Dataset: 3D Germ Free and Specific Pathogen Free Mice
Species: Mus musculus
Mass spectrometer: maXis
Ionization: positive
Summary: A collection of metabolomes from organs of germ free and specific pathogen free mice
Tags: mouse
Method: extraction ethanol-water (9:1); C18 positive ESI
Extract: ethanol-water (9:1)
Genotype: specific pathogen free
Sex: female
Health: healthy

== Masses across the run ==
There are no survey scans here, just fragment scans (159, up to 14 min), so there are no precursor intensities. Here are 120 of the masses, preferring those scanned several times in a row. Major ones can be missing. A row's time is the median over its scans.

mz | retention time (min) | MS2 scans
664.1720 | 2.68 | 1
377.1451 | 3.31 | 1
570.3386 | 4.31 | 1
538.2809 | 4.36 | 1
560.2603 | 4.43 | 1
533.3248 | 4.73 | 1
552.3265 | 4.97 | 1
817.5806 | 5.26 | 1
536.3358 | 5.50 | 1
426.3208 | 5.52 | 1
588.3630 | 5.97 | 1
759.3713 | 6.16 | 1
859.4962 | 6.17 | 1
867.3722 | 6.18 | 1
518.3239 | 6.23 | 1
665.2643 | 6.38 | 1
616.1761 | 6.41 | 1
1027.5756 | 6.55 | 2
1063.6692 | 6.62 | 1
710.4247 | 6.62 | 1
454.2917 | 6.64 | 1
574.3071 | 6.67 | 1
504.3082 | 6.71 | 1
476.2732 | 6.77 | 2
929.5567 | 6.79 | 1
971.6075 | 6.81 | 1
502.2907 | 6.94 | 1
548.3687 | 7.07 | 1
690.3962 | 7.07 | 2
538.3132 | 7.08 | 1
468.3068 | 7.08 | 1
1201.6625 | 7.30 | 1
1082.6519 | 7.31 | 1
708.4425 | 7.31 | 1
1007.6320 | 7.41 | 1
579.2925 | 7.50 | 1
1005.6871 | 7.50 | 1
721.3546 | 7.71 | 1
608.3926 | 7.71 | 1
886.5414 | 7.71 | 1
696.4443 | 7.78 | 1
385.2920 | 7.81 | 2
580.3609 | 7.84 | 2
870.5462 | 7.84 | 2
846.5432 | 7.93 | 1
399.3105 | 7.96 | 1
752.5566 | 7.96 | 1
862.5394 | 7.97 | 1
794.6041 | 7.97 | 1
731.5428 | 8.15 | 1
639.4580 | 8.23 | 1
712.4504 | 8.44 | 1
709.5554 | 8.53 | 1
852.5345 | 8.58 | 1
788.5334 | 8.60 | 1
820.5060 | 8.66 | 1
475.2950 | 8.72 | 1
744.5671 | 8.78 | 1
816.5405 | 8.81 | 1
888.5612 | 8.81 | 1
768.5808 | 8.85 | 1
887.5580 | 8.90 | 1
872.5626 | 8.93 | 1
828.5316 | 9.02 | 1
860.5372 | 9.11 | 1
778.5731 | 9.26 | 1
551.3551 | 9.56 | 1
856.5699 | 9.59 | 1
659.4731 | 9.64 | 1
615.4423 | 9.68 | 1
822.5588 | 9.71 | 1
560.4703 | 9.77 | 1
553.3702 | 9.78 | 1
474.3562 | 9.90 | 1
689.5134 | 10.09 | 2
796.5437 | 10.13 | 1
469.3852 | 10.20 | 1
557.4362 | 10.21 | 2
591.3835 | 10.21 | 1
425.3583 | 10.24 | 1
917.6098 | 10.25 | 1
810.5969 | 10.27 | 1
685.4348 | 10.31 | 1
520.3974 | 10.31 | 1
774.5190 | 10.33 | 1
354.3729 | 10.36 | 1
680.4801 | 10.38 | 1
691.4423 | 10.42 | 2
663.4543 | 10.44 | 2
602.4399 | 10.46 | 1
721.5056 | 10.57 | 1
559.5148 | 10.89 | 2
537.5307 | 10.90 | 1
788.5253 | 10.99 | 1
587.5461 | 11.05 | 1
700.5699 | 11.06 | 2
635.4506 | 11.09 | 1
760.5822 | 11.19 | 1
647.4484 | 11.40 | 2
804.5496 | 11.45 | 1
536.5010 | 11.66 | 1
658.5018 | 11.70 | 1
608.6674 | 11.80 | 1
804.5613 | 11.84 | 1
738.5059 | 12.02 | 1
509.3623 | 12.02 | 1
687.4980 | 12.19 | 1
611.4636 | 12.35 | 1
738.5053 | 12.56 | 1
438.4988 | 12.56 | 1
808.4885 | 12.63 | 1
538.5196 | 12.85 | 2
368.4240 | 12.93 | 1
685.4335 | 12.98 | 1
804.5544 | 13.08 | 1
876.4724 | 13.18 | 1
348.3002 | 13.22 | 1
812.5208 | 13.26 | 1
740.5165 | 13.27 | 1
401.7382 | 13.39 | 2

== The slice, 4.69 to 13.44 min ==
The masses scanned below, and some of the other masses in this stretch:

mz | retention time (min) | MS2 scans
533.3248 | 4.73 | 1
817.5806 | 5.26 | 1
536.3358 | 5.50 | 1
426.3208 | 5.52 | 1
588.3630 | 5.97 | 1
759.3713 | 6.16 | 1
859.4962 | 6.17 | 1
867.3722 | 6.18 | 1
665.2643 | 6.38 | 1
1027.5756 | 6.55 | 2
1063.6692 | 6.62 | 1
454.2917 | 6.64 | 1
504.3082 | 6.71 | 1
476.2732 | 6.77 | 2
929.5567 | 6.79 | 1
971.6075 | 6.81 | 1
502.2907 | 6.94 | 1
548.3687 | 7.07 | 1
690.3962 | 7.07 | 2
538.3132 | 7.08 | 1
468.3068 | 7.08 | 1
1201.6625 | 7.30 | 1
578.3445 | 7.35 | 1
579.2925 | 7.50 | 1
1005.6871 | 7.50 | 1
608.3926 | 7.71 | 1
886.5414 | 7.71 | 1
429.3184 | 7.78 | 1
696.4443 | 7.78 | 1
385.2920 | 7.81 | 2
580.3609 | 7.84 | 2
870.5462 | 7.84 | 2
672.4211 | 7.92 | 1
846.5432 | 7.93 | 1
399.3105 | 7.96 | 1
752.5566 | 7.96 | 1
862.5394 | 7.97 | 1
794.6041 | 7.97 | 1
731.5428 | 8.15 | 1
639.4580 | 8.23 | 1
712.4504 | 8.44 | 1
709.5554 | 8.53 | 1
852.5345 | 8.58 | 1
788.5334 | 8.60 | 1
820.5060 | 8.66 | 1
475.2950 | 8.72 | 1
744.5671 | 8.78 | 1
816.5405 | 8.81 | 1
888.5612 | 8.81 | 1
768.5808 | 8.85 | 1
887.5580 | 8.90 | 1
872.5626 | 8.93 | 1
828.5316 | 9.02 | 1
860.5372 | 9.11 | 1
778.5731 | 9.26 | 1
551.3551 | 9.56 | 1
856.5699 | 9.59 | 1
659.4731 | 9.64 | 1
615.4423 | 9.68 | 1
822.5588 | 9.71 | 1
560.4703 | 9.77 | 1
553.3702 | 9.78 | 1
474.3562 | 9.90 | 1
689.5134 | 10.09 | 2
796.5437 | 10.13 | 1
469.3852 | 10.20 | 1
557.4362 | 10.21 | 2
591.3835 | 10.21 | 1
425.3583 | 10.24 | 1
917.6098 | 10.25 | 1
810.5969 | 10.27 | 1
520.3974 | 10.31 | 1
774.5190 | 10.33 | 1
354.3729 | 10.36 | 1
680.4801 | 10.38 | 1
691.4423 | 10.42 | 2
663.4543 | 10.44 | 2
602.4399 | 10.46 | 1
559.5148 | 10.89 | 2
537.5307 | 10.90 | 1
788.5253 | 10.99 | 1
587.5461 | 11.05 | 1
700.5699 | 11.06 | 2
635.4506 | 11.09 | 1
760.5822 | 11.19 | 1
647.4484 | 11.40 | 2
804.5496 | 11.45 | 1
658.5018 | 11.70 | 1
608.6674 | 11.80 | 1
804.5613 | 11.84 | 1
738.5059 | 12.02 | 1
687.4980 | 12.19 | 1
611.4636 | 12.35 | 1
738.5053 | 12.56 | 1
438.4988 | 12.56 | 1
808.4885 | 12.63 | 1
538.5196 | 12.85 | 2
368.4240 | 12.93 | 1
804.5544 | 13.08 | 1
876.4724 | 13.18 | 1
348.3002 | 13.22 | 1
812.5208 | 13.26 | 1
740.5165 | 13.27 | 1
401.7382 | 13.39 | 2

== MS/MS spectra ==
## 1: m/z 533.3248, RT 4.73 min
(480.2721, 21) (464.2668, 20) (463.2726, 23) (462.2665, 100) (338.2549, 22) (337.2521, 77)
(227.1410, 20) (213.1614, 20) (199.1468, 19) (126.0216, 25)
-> [M+NH4]+ of C26H45NO7S. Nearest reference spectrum Taurocholic acid, C1(C(C)CCC(=O)NCCS(=O)(=O)O)CCC2C3C(O)CC4CC(O)CCC4(C)C3CC(O)C12C; the fit is partial, so an isomer is as likely. Compound class: Lipids and lipid-like molecules > Steroids and steroid derivatives.

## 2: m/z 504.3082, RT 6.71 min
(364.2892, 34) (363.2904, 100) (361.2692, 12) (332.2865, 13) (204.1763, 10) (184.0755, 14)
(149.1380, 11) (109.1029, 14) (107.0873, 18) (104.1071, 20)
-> Composition C25H47NO7P+; not identified further. Class: Glycerophospholipids.

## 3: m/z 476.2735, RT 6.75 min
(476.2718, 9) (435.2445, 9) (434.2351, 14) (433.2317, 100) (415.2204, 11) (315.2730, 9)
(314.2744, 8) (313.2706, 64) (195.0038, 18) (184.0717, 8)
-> Assigned product ions: 433.2317 C19H39NaO7P+, 415.2204 C19H37NaO6P+, 195.0038 C3H9NaO6P+. Tentatively the lipid LPE 16:0 (C21H44NO7P, [M+Na]+).

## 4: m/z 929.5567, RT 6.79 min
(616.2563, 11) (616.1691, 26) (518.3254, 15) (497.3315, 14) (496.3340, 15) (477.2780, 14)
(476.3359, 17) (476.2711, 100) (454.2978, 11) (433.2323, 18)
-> Comes out with scan 3, and together they fit one molecule, C21H44NO7P, as [M+Na]+ there and [2M+Na]+ here. That would make the ion C42H88N2NaO14P2+.

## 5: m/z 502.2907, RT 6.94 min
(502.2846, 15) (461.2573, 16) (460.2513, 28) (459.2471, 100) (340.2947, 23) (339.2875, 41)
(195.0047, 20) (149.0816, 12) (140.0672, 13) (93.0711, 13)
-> Assigned product ions: 459.2471 C21H41NaO7P+, 140.0672 C5H11NNaO2+. Tentatively the lipid LPE 18:1 (C23H46NO7P, [M+Na]+).

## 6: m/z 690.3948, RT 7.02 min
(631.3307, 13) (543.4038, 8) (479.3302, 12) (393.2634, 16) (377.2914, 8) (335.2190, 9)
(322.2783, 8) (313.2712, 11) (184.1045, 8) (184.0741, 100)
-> Tentatively the lipid PC 26:4;O3 (C34H60NO11P, [M+H]+). This scan alone may not settle the call.

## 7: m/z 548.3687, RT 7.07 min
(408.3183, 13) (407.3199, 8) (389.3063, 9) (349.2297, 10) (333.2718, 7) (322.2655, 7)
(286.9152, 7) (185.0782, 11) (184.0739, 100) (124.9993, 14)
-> Assigned ions: 389.3063 C25H41O3+, 124.9993 C2H6O4P+. Tentatively the lipid LPC 20:2 or its isomer PC O-20:2 (C28H54NO7P, [M+H]+).

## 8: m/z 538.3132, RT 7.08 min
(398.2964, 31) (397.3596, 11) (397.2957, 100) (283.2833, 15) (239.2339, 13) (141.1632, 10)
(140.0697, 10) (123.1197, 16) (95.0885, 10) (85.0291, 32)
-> Mass differences fit C2H8NO4P to 397.2957. Peaks explained: 397.2957 C23H41O5+, 141.1632 C10H21+, 140.0697 C7H10NO2+, 85.0291 C4H5O2+. Likely the lipid PE 20:1;O (C25H48NO9P, [M+H]+).

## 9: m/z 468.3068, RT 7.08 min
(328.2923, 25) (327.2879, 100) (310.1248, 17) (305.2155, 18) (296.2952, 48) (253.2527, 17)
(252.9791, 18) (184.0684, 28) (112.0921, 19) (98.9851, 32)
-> Mass differences fit C2H8NO4P to 327.2879. Tentative composition C22H47NO7P+.

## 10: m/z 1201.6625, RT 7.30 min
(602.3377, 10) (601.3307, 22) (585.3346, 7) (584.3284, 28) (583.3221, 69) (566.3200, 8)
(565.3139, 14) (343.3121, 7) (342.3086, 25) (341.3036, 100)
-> Tentative composition C54H107O24P2+. Much of the strong signal is not assigned to this ion.

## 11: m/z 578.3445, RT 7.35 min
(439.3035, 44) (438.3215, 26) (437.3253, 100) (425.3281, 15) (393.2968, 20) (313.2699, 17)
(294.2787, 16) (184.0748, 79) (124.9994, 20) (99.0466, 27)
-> Mass differences fit C2H8NO4P to 437.3253. Tentative composition C28H53NO9P+. Class: Glycerophospholipids.

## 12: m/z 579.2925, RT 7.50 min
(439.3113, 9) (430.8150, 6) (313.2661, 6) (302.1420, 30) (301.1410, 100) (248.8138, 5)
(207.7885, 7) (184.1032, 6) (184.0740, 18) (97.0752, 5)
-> Tentative composition C32H44NaO8+.

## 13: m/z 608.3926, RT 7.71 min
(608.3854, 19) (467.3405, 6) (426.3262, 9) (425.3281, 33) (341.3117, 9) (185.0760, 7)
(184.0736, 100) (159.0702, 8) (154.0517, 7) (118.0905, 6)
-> Tentative composition C30H59NO9P+. This scan alone may not settle the call.

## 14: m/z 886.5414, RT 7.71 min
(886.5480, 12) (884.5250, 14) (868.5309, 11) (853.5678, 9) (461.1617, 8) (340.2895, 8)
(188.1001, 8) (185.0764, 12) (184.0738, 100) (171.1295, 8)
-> Mass differences fit H2O to 868.5309. Tentative composition C46H81NO13P+. Class: Glycerophospholipids.
Structure candidates for C46H80NO13P [M+H]+, most likely first:
- CCCCCC(O)C=CC1OC(O)CC(O)C1CC=CCCCC(=O)OCC(COP(=O)([O-])OCC[N+](C)(C)C)OC(=O)CCCCCCCCc1oc(CCC)c(C)c1C 0.20
- CCCCCC(O)C=CC1OC(O)CC(O)C1CC=CCCCC(=O)OC(COC(=O)CCCCCCCCc1oc(CCC)c(C)c1C)COP(=O)([O-])OCC[N+](C)(C)C 0.19
- CCCCCC(O)C=CC1C(O)CC(O)C1CC(=O)CCCCC(=O)OCC(COP(=O)([O-])OCC[N+](C)(C)C)OC(=O)CCCCCCCCc1oc(CCC)c(C)c1C 0.11
- CCCCCC(O)C=CC1C(O)CC(O)C1CC(=O)CCCCC(=O)OC(COC(=O)CCCCCCCCc1oc(CCC)c(C)c1C)COP(=O)([O-])OCC[N+](C)(C)C 0.07
- other 0.43

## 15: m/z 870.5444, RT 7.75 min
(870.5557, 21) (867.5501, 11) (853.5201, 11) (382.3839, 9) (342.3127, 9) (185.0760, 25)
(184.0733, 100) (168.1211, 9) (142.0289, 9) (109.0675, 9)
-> Mass differences fit NH3 to 853.5201. Tentative composition C46H81NO12P+. This scan alone may not settle the call.

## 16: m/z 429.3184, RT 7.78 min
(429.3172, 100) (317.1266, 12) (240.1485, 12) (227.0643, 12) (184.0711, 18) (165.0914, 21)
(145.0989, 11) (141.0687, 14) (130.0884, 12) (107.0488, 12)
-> Formula: undetermined. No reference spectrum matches.

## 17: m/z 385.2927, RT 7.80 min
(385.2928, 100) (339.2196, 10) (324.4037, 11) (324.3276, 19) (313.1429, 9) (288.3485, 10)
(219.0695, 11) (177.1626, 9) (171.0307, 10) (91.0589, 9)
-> Formula: undetermined. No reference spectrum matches.

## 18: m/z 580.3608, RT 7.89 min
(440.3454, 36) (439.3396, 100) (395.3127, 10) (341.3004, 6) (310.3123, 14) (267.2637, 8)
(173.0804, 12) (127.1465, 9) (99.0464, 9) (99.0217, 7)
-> Peaks explained: 439.3396 C26H47O5+, 310.3123 C20H40NO+, 173.0804 C8H13O4+. Tentative composition C28H55NO9P+.
Structure candidates for C28H54NO9P [M+H]+, most likely first:
- CCCCCCCC(=O)OC(COC(=O)CCCCCCCCCCCCCCNC(C)=O)COP(=O)(O)O 0.08
- CCCCCCCCCCCCCCCCCC(=O)NCCOP(=O)(O)OCC(COC(=O)CC)OC(C)=O 0.07
- CCCCCCCCCCCCCCCCCC(=O)NCCOP(=O)(O)OCC(COC(C)=O)OC(=O)CC 0.06
- other 0.79

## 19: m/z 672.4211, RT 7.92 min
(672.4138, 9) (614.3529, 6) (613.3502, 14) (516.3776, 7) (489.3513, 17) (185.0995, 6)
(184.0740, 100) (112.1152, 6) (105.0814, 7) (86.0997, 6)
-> Mass differences fit C3H9N to 613.3502. Tentative composition C33H64NNaO9P+.

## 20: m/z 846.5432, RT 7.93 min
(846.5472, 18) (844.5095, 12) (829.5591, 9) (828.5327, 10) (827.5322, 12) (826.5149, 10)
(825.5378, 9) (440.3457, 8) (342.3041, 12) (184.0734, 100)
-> Tentative composition C44H81NO12P+. This scan alone may not settle the call.

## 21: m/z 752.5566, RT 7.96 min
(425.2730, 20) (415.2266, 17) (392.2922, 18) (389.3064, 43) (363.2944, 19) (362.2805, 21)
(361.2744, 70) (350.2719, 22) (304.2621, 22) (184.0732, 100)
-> Tentative composition C43H79NO7P+. Class: Glycerophospholipids.

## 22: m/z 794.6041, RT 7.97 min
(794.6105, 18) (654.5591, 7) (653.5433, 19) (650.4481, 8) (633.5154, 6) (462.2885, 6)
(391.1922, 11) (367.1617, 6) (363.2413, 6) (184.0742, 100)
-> Likely the lipid PC O-38:5 (C46H84NO7P, [M+H]+).

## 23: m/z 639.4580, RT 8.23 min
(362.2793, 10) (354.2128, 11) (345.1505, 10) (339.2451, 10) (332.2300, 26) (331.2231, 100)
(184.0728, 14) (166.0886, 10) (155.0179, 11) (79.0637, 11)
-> Tentative composition C38H64NaO6+.

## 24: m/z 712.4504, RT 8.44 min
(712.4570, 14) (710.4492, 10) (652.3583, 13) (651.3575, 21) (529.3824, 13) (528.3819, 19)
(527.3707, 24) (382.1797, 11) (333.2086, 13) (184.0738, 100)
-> Tentative composition C36H68NNaO9P+. This ion alone may not settle the call.

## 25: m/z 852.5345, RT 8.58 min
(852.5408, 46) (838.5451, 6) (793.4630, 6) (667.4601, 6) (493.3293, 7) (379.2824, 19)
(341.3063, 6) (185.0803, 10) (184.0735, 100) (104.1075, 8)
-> Tentative composition C46H79NO11P+.
Structure candidates for C46H78NO11P [M+H]+, most likely first:
- CCCCCC=CCC(O)C=CC=CC=CC(O)CCCC(=O)OC(COC(=O)CCCCCCCCc1oc(CCC)c(C)c1C)COP(=O)([O-])OCC[N+](C)(C)C 0.04
- CCCCCC=CCC(O)C=CC=CC=CC(O)CCCC(=O)OCC(COP(=O)([O-])OCC[N+](C)(C)C)OC(=O)CCCCCCCCc1oc(CCC)c(C)c1C 0.04
- CCC=CCC=CCC=CCC=CCCCCC(=O)OC(COC(=O)CCCCCCC1C(=O)CC(O)C1C=CC(O)CCCCC)COP(=O)([O-])OCC[N+](C)(C)C 0.03
- other 0.89

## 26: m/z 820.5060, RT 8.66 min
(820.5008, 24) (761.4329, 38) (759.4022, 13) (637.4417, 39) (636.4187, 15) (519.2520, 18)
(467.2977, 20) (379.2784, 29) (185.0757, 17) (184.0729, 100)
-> Mass differences fit C3H9N to 761.4329. Tentative composition C43H76NNaO10P+. This ion alone may not settle the call.

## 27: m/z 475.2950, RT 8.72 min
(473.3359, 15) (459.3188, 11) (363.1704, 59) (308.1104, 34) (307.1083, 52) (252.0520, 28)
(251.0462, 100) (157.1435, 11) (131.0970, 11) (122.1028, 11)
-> Fragments: 363.1704 C20H28O4P+, 307.1083 C16H20O4P+, 251.0462 C12H12O4P+. Tentative composition C28H44O4P+. Class: Organic phosphoric acids and derivatives.
Structure candidates for C28H43O4P [M+H]+, most likely first:
- CC(C)(C)CC(C)(C)c1ccc(OP(=O)(O)Oc2ccc(C(C)(C)CC(C)(C)C)cc2)cc1 0.38
- bis(4-tert-butylphenyl) 2-ethylhexyl phosphate, CCCCC(CC)COP(=O)(Oc1ccc(C(C)(C)C)cc1)Oc1ccc(C(C)(C)C)cc1 0.05
- other 0.57

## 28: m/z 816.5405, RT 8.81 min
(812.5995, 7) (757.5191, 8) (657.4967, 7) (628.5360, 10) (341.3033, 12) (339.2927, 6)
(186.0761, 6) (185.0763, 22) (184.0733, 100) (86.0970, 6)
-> Fragment formulas: 341.3033 C21H41O3+, 86.0970 C5H12N+. Tentative composition C43H79NO11P+.

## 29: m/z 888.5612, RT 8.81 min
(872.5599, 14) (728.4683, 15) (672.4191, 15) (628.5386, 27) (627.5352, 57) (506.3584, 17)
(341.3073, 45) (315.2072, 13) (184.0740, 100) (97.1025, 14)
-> Assigned ions: 627.5352 C41H71O4+, 506.3584 C26H53NO6P+. Tentative composition C46H83NO13P+.

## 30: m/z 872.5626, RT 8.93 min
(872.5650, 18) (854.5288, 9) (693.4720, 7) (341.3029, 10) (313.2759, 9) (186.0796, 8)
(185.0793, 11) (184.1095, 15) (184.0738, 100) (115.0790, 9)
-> Tentative composition C46H83NO12P+. Class: Glycerophospholipids.

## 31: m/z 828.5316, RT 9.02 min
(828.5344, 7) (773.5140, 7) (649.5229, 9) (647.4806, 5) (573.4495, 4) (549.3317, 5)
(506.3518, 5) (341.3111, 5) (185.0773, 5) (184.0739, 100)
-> Tentative composition C44H79NO11P+. This scan alone may not settle the call.
Structure candidates for C44H78NO11P [M+H]+, most likely first:
- CCCCCC=CCC1C(=CC2OC2CCCC(=O)OC(COC(=O)CCCCCCCCCCCCCCC)COP(=O)([O-])OCC[N+](C)(C)C)C(=O)CC1O 0.27
- CCC=CCC(O)C=CC1C2CC(OO2)C1CC=CCCCC(=O)OC(COC(=O)CCCCCCCCCCCCCCC)COP(=O)([O-])OCC[N+](C)(C)C 0.04
- other 0.69

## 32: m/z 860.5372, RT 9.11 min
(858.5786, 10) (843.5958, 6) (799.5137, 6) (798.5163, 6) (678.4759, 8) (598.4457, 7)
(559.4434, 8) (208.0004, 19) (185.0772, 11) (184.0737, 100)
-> Tentative composition C46H80NNaO10P+. This ion alone may not settle the call.

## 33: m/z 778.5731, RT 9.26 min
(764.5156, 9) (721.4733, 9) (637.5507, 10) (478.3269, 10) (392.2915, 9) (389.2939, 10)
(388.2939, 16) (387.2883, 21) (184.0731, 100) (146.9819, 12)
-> Assigned product ions: 478.3269 C24H49NO6P+, 392.2915 C20H43NO4P+, 387.2883 C25H39O3+. Tentative composition C45H81NO7P+. Class: Glycerophospholipids.

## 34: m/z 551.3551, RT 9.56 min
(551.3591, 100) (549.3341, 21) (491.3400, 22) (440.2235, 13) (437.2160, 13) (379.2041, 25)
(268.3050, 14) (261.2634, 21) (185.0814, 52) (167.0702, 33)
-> Composition C29H52NaO8+; not identified further. This scan alone may not settle the call.

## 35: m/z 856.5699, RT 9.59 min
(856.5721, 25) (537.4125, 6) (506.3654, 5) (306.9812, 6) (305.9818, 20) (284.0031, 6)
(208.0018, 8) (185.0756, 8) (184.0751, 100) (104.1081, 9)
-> C46H83NO11P+; most likely C46H82NO11P as [M+H]+. No structure assigned.

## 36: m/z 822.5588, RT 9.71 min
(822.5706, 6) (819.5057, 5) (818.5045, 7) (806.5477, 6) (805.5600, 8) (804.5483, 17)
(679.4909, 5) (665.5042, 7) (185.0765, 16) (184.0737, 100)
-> Mass differences fit H2O to 804.5483. Tentatively the lipid PC 38:6;O (C46H80NO9P, [M+H]+). This scan alone may not settle the call.

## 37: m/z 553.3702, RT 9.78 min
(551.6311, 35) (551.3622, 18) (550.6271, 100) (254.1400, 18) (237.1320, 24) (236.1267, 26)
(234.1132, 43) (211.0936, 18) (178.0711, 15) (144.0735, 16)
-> Formula: undetermined. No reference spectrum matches.

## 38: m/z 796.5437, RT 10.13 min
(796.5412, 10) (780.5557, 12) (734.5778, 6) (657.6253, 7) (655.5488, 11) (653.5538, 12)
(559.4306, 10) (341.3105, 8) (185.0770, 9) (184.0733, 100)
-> Tentative composition C44H79NO9P+. This scan alone may not settle the call.

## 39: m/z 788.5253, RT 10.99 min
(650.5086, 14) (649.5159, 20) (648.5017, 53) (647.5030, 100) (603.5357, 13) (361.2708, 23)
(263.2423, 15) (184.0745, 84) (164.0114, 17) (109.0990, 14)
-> Precursor ion composition C45H75NO8P+; no structure assigned.

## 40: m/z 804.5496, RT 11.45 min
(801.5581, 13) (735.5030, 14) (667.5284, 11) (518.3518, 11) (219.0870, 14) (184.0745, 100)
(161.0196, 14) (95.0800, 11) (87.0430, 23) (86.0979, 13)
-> PC 38:7, C46H78NO8P, [M+H]+; phosphatidylcholine by its class-specific fragments. Sum composition; the individual chains are not resolved.

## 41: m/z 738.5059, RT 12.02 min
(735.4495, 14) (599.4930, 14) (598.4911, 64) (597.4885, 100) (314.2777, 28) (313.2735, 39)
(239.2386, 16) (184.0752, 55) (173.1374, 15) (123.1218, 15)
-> Mass differences fit C2H8NO4P to 597.4885. Composition C41H73NO8P+; not identified further.

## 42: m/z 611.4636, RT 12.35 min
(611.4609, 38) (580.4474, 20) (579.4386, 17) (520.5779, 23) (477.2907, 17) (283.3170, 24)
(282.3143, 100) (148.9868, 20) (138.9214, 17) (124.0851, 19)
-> Mass differences fit CH4O to 579.4386. Formula: undetermined. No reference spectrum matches.

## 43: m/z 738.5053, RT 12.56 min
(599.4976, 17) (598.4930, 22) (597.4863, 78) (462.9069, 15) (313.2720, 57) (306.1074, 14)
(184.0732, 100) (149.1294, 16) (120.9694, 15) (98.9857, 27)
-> Mass differences fit C2H8NO4P to 597.4863. Composition C41H73NO8P+; not identified further.

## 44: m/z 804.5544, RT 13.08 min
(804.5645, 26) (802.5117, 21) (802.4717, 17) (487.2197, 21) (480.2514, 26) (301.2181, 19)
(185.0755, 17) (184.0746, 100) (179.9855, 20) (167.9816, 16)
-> Level 3: PC 38:7 | C46H78NO8P | [M+H]+.

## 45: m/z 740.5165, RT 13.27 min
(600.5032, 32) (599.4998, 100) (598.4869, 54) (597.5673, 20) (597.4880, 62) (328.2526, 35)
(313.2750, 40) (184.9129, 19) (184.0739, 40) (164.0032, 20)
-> Mass differences fit C2H8NO4P to 599.4998. Tentative composition C39H76NNaO8P+. This ion alone may not settle the call.

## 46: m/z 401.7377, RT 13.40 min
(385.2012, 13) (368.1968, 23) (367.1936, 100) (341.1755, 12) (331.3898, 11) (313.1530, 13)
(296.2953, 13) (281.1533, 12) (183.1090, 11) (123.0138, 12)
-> Formula: undetermined. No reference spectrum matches.

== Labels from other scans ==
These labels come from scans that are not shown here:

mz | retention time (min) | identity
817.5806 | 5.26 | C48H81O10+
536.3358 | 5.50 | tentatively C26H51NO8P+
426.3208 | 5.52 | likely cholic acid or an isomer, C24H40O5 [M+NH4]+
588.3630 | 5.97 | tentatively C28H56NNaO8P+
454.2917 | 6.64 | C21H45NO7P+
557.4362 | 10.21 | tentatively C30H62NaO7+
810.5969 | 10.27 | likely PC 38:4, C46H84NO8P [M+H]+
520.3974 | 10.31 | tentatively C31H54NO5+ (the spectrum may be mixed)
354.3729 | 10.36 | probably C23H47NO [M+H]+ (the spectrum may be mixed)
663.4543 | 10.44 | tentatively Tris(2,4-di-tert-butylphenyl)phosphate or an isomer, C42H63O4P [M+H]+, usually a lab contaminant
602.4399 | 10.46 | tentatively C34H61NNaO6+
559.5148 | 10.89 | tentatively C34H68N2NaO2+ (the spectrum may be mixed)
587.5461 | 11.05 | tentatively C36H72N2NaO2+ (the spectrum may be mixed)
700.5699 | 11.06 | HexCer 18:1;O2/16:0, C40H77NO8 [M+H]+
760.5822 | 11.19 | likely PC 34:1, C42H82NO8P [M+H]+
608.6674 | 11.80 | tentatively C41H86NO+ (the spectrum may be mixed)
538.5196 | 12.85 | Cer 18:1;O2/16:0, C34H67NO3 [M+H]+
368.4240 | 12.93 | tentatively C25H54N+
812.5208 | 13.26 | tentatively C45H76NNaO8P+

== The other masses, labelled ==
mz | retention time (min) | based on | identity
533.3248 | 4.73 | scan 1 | tentatively Taurocholic acid or an isomer, C26H45NO7S [M+NH4]+
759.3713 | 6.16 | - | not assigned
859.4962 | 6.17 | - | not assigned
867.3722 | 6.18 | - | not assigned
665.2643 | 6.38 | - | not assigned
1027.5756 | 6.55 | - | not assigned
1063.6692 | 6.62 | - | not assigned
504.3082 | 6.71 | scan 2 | C25H47NO7P+
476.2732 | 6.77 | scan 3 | tentatively LPE 16:0, C21H44NO7P [M+Na]+
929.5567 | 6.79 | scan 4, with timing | probably [2M+Na]+ of the molecule that gives 476.2732 (tentatively LPE 16:0)
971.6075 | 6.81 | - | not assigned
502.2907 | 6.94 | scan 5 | tentatively LPE 18:1, C23H46NO7P [M+Na]+
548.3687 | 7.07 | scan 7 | tentatively LPC 20:2 or its isomer PC O-20:2, C28H54NO7P [M+H]+
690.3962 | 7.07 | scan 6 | tentatively PC 26:4;O3, C34H60NO11P [M+H]+
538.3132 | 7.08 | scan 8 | likely PE 20:1;O, C25H48NO9P [M+H]+
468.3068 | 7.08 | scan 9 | tentatively C22H47NO7P+
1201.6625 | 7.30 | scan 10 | tentatively C54H107O24P2+ (the spectrum may be mixed)
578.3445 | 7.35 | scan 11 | tentatively C28H53NO9P+
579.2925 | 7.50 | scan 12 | tentatively C32H44NaO8+
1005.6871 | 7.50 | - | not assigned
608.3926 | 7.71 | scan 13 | tentatively C30H59NO9P+
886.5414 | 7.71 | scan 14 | tentatively C46H81NO13P+
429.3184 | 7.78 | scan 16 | not assigned
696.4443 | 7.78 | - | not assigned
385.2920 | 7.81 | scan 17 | not assigned
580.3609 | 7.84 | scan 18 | tentatively C28H55NO9P+
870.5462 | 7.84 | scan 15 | tentatively C46H81NO12P+
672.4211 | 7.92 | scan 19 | tentatively C33H64NNaO9P+
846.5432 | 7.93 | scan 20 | tentatively C44H81NO12P+
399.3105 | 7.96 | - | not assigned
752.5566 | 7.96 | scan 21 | tentatively C43H79NO7P+
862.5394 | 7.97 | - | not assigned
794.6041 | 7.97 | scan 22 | likely PC O-38:5, C46H84NO7P [M+H]+
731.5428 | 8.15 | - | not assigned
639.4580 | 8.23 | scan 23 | tentatively C38H64NaO6+
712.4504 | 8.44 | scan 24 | tentatively C36H68NNaO9P+
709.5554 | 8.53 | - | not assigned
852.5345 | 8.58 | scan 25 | tentatively C46H79NO11P+
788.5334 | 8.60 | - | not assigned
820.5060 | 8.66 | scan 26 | tentatively C43H76NNaO10P+
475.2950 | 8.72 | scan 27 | tentatively C28H44O4P+
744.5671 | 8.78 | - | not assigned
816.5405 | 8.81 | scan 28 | tentatively C43H79NO11P+
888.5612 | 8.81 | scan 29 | tentatively C46H83NO13P+
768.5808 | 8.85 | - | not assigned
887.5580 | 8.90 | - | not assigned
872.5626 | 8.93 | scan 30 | tentatively C46H83NO12P+
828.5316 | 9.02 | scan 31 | tentatively C44H79NO11P+
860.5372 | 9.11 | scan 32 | tentatively C46H80NNaO10P+
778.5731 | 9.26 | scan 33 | tentatively C45H81NO7P+
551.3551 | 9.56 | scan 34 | probably C29H52NaO8+
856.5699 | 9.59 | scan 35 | probably C46H82NO11P [M+H]+
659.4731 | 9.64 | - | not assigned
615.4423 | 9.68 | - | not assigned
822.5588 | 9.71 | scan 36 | tentatively PC 38:6;O, C46H80NO9P [M+H]+
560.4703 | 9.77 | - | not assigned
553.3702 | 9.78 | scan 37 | not assigned
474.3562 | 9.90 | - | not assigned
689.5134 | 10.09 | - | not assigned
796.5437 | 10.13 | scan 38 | tentatively C44H79NO9P+
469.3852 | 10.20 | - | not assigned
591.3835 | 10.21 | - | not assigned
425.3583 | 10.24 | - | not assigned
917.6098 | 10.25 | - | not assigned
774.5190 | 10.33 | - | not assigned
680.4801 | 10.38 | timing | probably [M+NH4]+ of the molecule that gives 663.4543 (tentatively Tris(2,4-di-tert-butylphenyl)phosphate or an isomer), usually a lab contaminant
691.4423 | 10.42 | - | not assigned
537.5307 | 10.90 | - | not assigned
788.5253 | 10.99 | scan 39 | C45H75NO8P+
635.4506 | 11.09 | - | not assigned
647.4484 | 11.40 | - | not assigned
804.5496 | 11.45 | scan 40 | PC 38:7, C46H78NO8P [M+H]+
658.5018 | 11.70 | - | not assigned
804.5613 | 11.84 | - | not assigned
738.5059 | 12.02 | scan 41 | probably C41H73NO8P+
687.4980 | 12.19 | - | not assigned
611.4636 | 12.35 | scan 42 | not assigned
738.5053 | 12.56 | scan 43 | probably C41H73NO8P+
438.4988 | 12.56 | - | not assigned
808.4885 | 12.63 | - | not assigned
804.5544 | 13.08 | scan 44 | PC 38:7, C46H78NO8P [M+H]+
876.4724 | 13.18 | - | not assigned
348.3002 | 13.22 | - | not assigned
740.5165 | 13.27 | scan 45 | tentatively C39H76NNaO8P+
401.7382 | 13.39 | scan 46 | not assigned

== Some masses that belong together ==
- At 6.77 min, 2 masses probably come from one molecule, tentatively LPE 16:0 (C21H44NO7P): 476.2732 [M+Na]+ and 929.5567 [2M+Na]+.
- At 10.44 min, 2 masses probably come from one molecule, tentatively Tris(2,4-di-tert-butylphenyl)phosphate or an isomer (C42H63O4P), usually a lab contaminant: 663.4543 [M+H]+ and 680.4801 [M+NH4]+.